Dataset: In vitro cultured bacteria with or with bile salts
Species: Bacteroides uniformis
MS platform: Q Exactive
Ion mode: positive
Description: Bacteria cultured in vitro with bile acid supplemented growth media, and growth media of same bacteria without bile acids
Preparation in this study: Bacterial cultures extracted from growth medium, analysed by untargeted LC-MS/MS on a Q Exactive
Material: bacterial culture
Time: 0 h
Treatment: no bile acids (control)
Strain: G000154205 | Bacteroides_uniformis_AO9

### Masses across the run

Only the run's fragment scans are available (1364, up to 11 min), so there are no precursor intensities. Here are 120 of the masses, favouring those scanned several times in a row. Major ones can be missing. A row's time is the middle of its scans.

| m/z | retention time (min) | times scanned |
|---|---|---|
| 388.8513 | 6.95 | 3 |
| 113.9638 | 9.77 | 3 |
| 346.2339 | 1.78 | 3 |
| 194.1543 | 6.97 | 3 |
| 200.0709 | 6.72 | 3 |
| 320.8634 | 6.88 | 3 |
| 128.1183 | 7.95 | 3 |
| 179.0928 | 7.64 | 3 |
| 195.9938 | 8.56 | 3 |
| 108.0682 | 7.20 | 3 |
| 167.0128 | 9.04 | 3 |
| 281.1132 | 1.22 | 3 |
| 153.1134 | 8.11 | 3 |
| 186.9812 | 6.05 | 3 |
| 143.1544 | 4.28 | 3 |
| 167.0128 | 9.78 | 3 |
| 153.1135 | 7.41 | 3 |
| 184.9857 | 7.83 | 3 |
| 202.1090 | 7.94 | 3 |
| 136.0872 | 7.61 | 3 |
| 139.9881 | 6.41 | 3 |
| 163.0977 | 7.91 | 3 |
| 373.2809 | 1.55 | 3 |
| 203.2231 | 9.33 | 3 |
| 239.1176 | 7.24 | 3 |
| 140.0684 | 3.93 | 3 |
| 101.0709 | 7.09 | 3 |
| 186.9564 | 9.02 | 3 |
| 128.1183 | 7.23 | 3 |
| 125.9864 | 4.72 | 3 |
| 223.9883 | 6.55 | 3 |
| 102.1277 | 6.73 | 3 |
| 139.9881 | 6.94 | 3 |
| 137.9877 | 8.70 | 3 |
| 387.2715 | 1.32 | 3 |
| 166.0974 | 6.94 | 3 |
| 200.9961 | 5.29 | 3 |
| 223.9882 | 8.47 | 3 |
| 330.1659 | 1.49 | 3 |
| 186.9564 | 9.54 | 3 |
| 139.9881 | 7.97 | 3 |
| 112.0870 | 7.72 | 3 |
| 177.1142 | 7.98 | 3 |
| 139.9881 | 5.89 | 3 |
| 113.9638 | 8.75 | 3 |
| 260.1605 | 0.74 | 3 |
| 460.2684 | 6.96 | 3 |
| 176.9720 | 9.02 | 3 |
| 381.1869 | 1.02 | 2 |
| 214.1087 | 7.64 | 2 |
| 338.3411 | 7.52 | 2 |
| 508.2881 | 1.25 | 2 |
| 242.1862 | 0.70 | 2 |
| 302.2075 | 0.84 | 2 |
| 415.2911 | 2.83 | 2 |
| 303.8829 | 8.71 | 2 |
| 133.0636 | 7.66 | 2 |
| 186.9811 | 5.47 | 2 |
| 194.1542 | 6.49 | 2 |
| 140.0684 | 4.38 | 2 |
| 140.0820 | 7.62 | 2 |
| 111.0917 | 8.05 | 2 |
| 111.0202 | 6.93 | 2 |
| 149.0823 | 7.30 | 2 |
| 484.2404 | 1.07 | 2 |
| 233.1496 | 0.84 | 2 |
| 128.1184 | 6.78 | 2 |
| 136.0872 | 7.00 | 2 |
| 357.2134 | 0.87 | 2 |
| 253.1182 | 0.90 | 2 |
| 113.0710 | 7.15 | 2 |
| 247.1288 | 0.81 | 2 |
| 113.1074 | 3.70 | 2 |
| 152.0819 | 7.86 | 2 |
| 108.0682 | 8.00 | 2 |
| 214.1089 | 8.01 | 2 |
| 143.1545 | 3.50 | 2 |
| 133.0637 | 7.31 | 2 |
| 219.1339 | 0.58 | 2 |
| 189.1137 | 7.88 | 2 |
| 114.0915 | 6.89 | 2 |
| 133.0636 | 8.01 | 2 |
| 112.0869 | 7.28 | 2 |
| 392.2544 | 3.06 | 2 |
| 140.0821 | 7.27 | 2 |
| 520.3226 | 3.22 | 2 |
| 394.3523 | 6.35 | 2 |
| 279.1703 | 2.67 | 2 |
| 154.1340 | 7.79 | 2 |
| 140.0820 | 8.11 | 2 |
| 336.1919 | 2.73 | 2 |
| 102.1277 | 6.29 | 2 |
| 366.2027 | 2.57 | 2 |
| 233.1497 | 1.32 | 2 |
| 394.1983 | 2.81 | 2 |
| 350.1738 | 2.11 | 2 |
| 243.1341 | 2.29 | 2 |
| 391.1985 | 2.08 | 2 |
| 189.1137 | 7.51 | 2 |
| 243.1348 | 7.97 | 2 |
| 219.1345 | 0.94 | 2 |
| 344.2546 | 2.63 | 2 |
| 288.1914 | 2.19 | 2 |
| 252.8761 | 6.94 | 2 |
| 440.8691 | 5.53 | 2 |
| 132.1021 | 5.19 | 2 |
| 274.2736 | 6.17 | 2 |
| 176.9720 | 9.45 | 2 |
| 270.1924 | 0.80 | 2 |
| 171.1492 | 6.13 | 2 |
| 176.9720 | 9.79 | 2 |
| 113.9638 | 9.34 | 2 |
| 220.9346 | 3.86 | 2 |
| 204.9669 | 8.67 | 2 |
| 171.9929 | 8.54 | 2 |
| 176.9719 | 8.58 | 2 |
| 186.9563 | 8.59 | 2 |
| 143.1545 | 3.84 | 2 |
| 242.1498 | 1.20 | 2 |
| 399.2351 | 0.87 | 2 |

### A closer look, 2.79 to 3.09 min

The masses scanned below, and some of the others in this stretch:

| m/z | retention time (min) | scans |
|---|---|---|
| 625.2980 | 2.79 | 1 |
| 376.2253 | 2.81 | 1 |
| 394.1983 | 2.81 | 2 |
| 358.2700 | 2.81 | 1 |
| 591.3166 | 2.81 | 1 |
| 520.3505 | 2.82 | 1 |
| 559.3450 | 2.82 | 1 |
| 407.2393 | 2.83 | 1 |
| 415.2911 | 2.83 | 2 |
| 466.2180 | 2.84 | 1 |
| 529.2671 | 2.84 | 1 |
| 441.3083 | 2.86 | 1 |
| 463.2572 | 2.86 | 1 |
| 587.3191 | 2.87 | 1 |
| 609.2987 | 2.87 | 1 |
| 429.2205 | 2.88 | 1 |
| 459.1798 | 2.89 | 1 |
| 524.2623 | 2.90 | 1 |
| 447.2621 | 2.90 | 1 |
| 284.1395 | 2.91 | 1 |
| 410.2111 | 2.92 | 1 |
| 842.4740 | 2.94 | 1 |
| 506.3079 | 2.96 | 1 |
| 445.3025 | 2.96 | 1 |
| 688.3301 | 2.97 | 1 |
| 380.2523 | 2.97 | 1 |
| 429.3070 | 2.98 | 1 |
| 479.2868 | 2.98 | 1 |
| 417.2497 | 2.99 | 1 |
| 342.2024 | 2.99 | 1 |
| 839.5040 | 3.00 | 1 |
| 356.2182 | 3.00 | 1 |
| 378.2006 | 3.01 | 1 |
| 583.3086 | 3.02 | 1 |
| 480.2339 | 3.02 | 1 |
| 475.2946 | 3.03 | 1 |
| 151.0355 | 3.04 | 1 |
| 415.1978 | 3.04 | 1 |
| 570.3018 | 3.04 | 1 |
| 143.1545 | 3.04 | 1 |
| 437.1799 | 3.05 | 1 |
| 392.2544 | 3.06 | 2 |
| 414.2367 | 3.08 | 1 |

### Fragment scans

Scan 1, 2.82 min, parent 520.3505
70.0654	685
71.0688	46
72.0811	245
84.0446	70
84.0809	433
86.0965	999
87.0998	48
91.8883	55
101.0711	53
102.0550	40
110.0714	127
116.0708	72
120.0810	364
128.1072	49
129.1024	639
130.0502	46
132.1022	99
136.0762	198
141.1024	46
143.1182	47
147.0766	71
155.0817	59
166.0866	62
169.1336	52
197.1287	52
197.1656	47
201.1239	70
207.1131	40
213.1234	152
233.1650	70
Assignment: Fragments with one fitting formula: 169.1336 C9H17N2O+, 155.0817 C7H11N2O2+, 147.0766 C5H11N2O3+, 136.0762 C8H10NO+, 132.1022 C6H14NO2+, 120.0810 C8H10N+, 116.0708 C5H10NO2+, 110.0714 C5H8N3+, 101.0711 C4H9N2O+, 86.0965 C5H12N+, 84.0809 C5H10N+, 84.0446 C4H6NO+, 72.0811 C4H10N+, 70.0654 C4H8N+.

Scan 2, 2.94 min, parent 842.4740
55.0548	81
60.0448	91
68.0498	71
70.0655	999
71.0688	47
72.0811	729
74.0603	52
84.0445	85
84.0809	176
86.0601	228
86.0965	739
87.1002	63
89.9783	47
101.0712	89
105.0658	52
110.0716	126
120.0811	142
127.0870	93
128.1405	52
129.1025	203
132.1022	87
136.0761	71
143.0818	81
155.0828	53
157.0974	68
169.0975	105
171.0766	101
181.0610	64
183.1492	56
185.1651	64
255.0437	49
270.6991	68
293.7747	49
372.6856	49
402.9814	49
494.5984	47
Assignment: Fragments with one fitting formula: 171.0766 C7H11N2O3+, 169.0975 C8H13N2O2+, 157.0974 C7H13N2O2+, 143.0818 C6H11N2O2+, 136.0761 C8H10NO+, 132.1022 C6H14NO2+, 127.0870 C6H11N2O+, 120.0811 C8H10N+, 110.0716 C5H8N3+, 105.0658 C3H9N2O2+, 101.0712 C4H9N2O+, 86.0965 C5H12N+, 86.0601 C4H8NO+, 84.0809 C5H10N+, 84.0445 C4H6NO+, 74.0603 C3H8NO+, 72.0811 C4H10N+, 70.0655 C4H8N+, 68.0498 C4H6N+, 60.0448 C2H6NO+, 55.0548 C4H7+.

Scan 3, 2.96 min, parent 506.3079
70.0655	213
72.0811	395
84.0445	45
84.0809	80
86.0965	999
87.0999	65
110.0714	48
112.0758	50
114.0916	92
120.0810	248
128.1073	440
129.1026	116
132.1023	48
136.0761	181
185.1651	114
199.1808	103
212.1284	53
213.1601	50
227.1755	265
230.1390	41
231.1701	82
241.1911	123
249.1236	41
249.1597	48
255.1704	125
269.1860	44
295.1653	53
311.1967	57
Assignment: Fragments with one fitting formula: 136.0761 C8H10NO+, 128.1073 C7H14NO+, 120.0810 C8H10N+, 114.0916 C6H12NO+, 112.0758 C6H10NO+, 86.0965 C5H12N+, 84.0809 C5H10N+, 72.0811 C4H10N+, 70.0655 C4H8N+.

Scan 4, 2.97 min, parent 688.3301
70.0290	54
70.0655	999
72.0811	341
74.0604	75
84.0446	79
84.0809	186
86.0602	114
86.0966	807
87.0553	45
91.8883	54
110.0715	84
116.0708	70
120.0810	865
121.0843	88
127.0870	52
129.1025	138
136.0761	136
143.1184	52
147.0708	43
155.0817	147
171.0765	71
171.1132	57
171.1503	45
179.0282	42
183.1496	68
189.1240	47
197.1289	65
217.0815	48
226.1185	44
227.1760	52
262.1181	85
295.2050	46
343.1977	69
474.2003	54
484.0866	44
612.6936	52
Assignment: Fragments with one fitting formula: 171.1132 C8H15N2O2+, 171.0765 C7H11N2O3+, 155.0817 C7H11N2O2+, 143.1184 C7H15N2O+, 136.0761 C8H10NO+, 127.0870 C6H11N2O+, 120.0810 C8H10N+, 116.0708 C5H10NO2+, 110.0715 C5H8N3+, 86.0966 C5H12N+, 86.0602 C4H8NO+, 84.0809 C5H10N+, 84.0446 C4H6NO+, 74.0604 C3H8NO+, 72.0811 C4H10N+, 70.0655 C4H8N+, 70.0290 C3H4NO+.

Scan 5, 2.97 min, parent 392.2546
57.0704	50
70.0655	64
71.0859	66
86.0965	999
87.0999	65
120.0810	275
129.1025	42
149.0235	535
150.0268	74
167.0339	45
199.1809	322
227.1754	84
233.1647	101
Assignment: [M+H]+ of C21H33N3O4; a weak lead is Leu-Leu-Phe, CC(C)CC(N)C(=O)NC(CC(C)C)C(=O)NC(Cc1ccccc1)C(=O)O or something close to it. Class: Polypeptides.
Peak assignments:
- 233.1647 C14H21N2O+
- 227.1754 C12H23N2O2+
- 199.1809 C11H23N2O+
- 167.0339 C8H7O4+
- 149.0235 C8H5O3+
- 120.0810 C8H10N+
- 86.0965 C5H12N+
- 71.0859 C5H11+
- 70.0655 C4H8N+
- 57.0704 C4H9+
Chance of each structure for C21H33N3O4 [M+H]+:
- Leu-Leu-Phe, CC(C)CC(N)C(=O)NC(CC(C)C)C(=O)NC(Cc1ccccc1)C(=O)O (0.23)
- Leu-Ile-Phe, CCC(C)C(NC(=O)C(N)CC(C)C)C(=O)NC(Cc1ccccc1)C(=O)O (0.10)
- Ile-Leu-Phe, CCC(C)C(N)C(=O)NC(CC(C)C)C(=O)NC(Cc1ccccc1)C(=O)O (0.06)
- Ile-Ile-Phe, CCC(C)C(N)C(=O)NC(C(=O)NC(Cc1ccccc1)C(=O)O)C(C)CC (0.06)
- other (0.55)

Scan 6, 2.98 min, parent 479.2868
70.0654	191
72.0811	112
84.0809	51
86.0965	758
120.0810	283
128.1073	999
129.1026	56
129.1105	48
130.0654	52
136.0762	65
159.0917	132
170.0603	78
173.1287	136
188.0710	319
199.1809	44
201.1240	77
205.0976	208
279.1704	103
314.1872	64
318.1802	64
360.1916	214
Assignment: Ion C24H39N4O6+, likely [M+H]+ of C24H38N4O6; structure open.
Peak assignments:
- 360.1916 C19H26N3O4+
- 314.1872 C18H24N3O2+
- 279.1704 C15H23N2O3+
- 205.0976 C11H13N2O2+
- 201.1240 C9H17N2O3+
- 199.1809 C11H23N2O+
- 188.0710 C11H10NO2+
- 173.1287 C8H17N2O2+
- 170.0603 C11H8NO+
- 159.0917 C10H11N2+
- 136.0762 C8H10NO+
- 130.0654 C9H8N+
- 128.1073 C7H14NO+
- 120.0810 C8H10N+
- 86.0965 C5H12N+
- 84.0809 C5H10N+
- 72.0811 C4H10N+
- 70.0654 C4H8N+

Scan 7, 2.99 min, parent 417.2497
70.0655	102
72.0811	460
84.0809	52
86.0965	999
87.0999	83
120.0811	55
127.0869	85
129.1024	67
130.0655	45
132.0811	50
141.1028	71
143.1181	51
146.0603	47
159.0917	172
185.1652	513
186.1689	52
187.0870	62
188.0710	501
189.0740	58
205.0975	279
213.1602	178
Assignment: [M+H]+ of C22H32N4O4; a weak lead is CC(C)CC(NC(=O)C(N)C(C)C)C(=O)NC(Cc1c[nH]c2ccccc12)C(=O)O or something close to it.
Peak assignments:
- 213.1602 C11H21N2O2+
- 205.0975 C11H13N2O2+
- 188.0710 C11H10NO2+
- 187.0870 C11H11N2O+
- 185.1652 C10H21N2O+
- 159.0917 C10H11N2+
- 146.0603 C9H8NO+
- 143.1181 C7H15N2O+
- 141.1028 C7H13N2O+
- 132.0811 C9H10N+
- 130.0655 C9H8N+
- 127.0869 C6H11N2O+
- 120.0811 C8H10N+
- 86.0965 C5H12N+
- 84.0809 C5H10N+
- 72.0811 C4H10N+
- 70.0655 C4H8N+
Chance of each structure for C22H32N4O4 [M+H]+:
- CC(C)CC(NC(=O)C(N)C(C)C)C(=O)NC(Cc1c[nH]c2ccccc12)C(=O)O (0.14)
- CCC(C)C(NC(=O)C(N)C(C)C)C(=O)NC(Cc1c[nH]c2ccccc12)C(=O)O (0.05)
- other (0.81)

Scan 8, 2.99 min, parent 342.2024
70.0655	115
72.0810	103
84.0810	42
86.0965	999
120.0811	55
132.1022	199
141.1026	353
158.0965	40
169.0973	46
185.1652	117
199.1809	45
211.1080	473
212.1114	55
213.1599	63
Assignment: Best ion formula, uncertain: C16H28N3O5+.
Peak assignments:
- 213.1599 C11H21N2O2+
- 211.1080 C10H15N2O3+
- 199.1809 C11H23N2O+
- 185.1652 C10H21N2O+
- 169.0973 C8H13N2O2+
- 158.0965 C11H12N+
- 141.1026 C7H13N2O+
- 132.1022 C6H14NO2+
- 120.0811 C8H10N+
- 86.0965 C5H12N+
- 84.0810 C5H10N+
- 72.0810 C4H10N+
- 70.0655 C4H8N+

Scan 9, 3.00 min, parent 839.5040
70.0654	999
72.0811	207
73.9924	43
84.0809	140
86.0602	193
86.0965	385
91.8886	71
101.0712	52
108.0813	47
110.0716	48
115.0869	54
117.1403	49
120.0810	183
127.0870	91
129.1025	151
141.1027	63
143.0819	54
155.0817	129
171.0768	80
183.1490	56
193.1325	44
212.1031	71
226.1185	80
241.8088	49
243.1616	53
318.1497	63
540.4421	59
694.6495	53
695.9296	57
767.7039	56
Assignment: Fragments with one fitting formula: 171.0768 C7H11N2O3+, 155.0817 C7H11N2O2+, 143.0819 C6H11N2O2+, 141.1027 C7H13N2O+, 127.0870 C6H11N2O+, 120.0810 C8H10N+, 115.0869 C5H11N2O+, 101.0712 C4H9N2O+, 86.0965 C5H12N+, 86.0602 C4H8NO+, 84.0809 C5H10N+, 72.0811 C4H10N+, 70.0654 C4H8N+.

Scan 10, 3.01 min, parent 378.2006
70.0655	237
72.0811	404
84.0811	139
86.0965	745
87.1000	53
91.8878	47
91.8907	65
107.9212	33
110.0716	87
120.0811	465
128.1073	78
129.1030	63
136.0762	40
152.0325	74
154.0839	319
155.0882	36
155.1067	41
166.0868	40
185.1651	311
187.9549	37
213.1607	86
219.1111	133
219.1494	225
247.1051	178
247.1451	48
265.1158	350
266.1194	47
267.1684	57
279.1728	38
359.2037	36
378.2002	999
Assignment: Ion C17H29N3NaO5+, likely [M+Na]+ of C17H29N3O5; structure open.
Peak assignments:
- 378.2002 precursor
- 267.1684 C12H24N2NaO3+
- 265.1158 C11H18N2NaO4+
- 247.1451 C14H19N2O2+
- 247.1051 C11H16N2NaO3+
- 219.1494 C13H19N2O+
- 219.1111 C10H16N2NaO2+
- 185.1651 C10H21N2O+
- 166.0868 C9H12NO2+
- 155.1067 C9H15O2+
- 154.0839 C6H13NNaO2+
- 152.0325 C5H7NNaO3+
- 136.0762 C8H10NO+
- 128.1073 C7H14NO+
- 120.0811 C8H10N+
- 110.0716 C5H8N3+
- 86.0965 C5H12N+
- 84.0811 C5H10N+
- 72.0811 C4H10N+
- 70.0655 C4H8N+

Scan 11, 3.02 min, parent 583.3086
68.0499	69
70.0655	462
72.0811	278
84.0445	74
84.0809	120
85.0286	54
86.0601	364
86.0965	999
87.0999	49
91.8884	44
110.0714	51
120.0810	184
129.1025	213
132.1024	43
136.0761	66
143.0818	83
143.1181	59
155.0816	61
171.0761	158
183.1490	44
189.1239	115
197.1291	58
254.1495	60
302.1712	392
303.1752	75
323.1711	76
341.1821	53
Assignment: Ion C26H43N6O9+, likely [M+H]+ of C26H42N6O9; structure open.
Peak assignments:
- 302.1712 C13H24N3O5+
- 254.1495 C12H20N3O3+
- 197.1291 C10H17N2O2+
- 189.1239 C8H17N2O3+
- 183.1490 C10H19N2O+
- 171.0761 C7H11N2O3+
- 155.0816 C7H11N2O2+
- 143.1181 C7H15N2O+
- 143.0818 C6H11N2O2+
- 136.0761 C8H10NO+
- 132.1024 C6H14NO2+
- 120.0810 C8H10N+
- 110.0714 C5H8N3+
- 86.0965 C5H12N+
- 86.0601 C4H8NO+
- 85.0286 C4H5O2+
- 84.0809 C5H10N+
- 84.0445 C4H6NO+
- 72.0811 C4H10N+
- 70.0655 C4H8N+
- 68.0499 C4H6N+

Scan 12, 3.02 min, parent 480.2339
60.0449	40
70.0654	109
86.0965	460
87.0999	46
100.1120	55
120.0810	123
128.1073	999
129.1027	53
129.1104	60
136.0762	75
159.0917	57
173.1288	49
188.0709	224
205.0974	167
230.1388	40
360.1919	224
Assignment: Ion C23H34N3O8+, likely [M+H]+ of C23H33N3O8; structure open.
Peak assignments:
- 360.1919 C19H26N3O4+
- 230.1388 C11H20NO4+
- 205.0974 C11H13N2O2+
- 188.0709 C11H10NO2+
- 173.1288 C8H17N2O2+
- 159.0917 C10H11N2+
- 136.0762 C8H10NO+
- 128.1073 C7H14NO+
- 120.0810 C8H10N+
- 100.1120 C6H14N+
- 86.0965 C5H12N+
- 70.0654 C4H8N+
- 60.0449 C2H6NO+

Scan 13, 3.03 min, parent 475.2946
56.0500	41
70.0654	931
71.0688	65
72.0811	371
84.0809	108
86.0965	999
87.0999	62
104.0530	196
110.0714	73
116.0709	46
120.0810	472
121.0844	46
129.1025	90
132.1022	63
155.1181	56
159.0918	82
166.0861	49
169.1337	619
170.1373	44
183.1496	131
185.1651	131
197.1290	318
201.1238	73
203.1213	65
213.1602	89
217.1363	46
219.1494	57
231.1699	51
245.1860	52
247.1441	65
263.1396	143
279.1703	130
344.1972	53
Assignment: Fragments with one fitting formula: 169.1337 C9H17N2O+, 159.0918 C10H11N2+, 155.1181 C8H15N2O+, 132.1022 C6H14NO2+, 120.0810 C8H10N+, 110.0714 C5H8N3+, 86.0965 C5H12N+, 84.0809 C5H10N+, 72.0811 C4H10N+, 70.0654 C4H8N+. Tentative formulas, best first: C22H43N4O5S+ 0.38; C30H39N2O3+ 0.08.

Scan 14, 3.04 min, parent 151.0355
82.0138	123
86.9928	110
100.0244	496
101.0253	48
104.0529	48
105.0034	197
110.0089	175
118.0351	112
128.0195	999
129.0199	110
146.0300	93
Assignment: Probably not a sample metabolite as such: magnesium adduct ion, MgC5H7N2O2+.

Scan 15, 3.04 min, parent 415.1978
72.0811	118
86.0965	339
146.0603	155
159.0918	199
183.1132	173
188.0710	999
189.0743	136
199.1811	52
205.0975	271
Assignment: Ion C21H27N4O5+, likely [M+H]+ of C21H26N4O5; structure open.
Peak assignments:
- 205.0975 C11H13N2O2+
- 188.0710 C11H10NO2+
- 183.1132 C9H15N2O2+
- 159.0918 C10H11N2+
- 146.0603 C9H8NO+
- 86.0965 C5H12N+
- 72.0811 C4H10N+
Chance of each structure for C21H26N4O5 [M+H]+:
- CC(C)C(NC(=O)C1CCC(=O)N1)C(=O)NC(Cc1c[nH]c2ccccc12)C(=O)O (in silico) (0.14)
- other (0.86)

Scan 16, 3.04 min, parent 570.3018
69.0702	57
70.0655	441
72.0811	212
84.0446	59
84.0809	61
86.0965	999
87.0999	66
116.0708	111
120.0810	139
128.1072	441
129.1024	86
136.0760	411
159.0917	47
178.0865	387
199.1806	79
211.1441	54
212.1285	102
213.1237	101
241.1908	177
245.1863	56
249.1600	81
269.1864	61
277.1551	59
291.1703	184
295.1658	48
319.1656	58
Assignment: Fragments with one fitting formula: 136.0760 C8H10NO+, 128.1072 C7H14NO+, 120.0810 C8H10N+, 116.0708 C5H10NO2+, 86.0965 C5H12N+, 84.0809 C5H10N+, 84.0446 C4H6NO+, 72.0811 C4H10N+, 70.0655 C4H8N+, 69.0702 C5H9+. Tentative formulas, best first: C27H44N3O10+ 0.17.

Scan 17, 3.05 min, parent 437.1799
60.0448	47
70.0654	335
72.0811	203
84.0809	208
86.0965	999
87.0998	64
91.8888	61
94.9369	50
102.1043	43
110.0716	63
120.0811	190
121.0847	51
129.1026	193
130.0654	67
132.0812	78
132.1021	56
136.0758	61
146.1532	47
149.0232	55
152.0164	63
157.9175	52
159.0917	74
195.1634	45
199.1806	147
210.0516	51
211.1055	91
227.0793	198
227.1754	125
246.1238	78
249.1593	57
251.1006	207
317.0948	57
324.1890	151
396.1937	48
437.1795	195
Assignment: Appears at about the same time as scan 15, and the two masses fit one molecule, C21H26N4O5, as [M+H]+ there and [M+Na]+ here. That would make the ion C21H26N4NaO5+.
Peak assignments:
- 437.1795 precursor
- 251.1006 C10H16N2NaO4+
- 249.1593 C14H21N2O2+
- 246.1238 C13H16N3O2+
- 227.0793 C11H12N2NaO2+
- 211.1055 C8H16N2NaO3+
- 210.0516 C8H8N3O4+
- 159.0917 C10H11N2+
- 149.0232 C8H5O3+
- 136.0758 C8H10NO+
- 132.1021 C6H14NO2+
- 132.0812 C9H10N+
- 130.0654 C9H8N+
- 120.0811 C8H10N+
- 110.0716 C5H8N3+
- 86.0965 C5H12N+
- 84.0809 C5H10N+
- 72.0811 C4H10N+
- 70.0654 C4H8N+
- 60.0448 C2H6NO+

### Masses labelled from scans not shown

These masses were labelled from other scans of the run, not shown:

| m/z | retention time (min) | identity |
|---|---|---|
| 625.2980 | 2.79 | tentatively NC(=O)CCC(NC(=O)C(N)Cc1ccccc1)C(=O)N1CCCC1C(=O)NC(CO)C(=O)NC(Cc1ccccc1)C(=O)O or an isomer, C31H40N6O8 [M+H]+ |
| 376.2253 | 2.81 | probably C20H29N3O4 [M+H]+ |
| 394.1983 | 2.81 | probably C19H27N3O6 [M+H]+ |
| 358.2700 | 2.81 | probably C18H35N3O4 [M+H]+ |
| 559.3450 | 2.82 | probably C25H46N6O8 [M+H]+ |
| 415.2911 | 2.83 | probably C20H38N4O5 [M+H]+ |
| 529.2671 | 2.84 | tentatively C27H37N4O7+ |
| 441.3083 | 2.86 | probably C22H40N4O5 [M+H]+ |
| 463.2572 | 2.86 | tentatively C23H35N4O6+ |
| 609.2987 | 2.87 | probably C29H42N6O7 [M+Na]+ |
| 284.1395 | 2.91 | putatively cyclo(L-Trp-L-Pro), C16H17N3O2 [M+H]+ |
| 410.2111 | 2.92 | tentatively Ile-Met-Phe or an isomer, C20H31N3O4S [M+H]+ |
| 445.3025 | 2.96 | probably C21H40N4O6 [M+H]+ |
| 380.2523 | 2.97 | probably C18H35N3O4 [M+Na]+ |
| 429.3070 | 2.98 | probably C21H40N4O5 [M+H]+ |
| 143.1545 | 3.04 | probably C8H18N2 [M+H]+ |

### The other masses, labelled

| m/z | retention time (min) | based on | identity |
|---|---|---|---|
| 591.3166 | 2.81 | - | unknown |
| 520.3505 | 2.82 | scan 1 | unknown |
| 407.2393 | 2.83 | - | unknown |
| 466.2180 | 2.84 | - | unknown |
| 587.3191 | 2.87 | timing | probably [M+H]+ of the molecule that gives 609.2987 (C29H42N6O7) |
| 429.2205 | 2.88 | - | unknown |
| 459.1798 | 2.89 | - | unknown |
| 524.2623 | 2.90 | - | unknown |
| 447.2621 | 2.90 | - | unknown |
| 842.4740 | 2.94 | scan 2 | unknown |
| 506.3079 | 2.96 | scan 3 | unknown |
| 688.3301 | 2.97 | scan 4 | unknown |
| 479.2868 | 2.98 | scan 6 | probably C24H38N4O6 [M+H]+ |
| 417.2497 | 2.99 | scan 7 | tentatively CC(C)CC(NC(=O)C(N)C(C)C)C(=O)NC(Cc1c[nH]c2ccccc12)C(=O)O or an isomer, C22H32N4O4 [M+H]+ |
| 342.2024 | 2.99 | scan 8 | tentatively C16H28N3O5+ |
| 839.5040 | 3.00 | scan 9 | unknown |
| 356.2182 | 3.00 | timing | probably [M+H]+ of the molecule that gives 378.2006 (C17H29N3O5) |
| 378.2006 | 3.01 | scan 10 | probably C17H29N3O5 [M+Na]+ |
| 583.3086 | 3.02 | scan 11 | probably C26H42N6O9 [M+H]+ |
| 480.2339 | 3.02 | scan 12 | probably C23H33N3O8 [M+H]+ |
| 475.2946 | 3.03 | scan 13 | unknown |
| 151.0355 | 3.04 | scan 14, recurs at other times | probably a magnesium adduct ion (perhaps background, or a peak's tail) |
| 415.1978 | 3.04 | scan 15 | probably C21H26N4O5 [M+H]+ |
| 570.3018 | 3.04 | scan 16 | unknown |
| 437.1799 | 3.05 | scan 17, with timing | probably [M+Na]+ of the molecule that gives 415.1978 (C21H26N4O5) |
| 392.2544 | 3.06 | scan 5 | tentatively Leu-Leu-Phe or an isomer, C21H33N3O4 [M+H]+ |
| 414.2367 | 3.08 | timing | probably [M+Na]+ of the molecule that gives 392.2544 (tentatively Leu-Leu-Phe or an isomer) |

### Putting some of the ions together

- At 2.87 min, 2 masses probably come from one molecule, C29H42N6O7: 609.2987 [M+Na]+ and 587.3191 [M+H]+.
- At 3.01 min, 2 masses probably come from one molecule, C17H29N3O5: 378.2006 [M+Na]+ and 356.2182 [M+H]+.
- At 3.04 min, 2 masses probably come from one molecule, C21H26N4O5: 415.1978 [M+H]+ and 437.1799 [M+Na]+.
- At 3.06 min, 2 masses probably come from one molecule, tentatively Leu-Leu-Phe or an isomer (C21H33N3O4): 392.2544 [M+H]+ and 414.2367 [M+Na]+.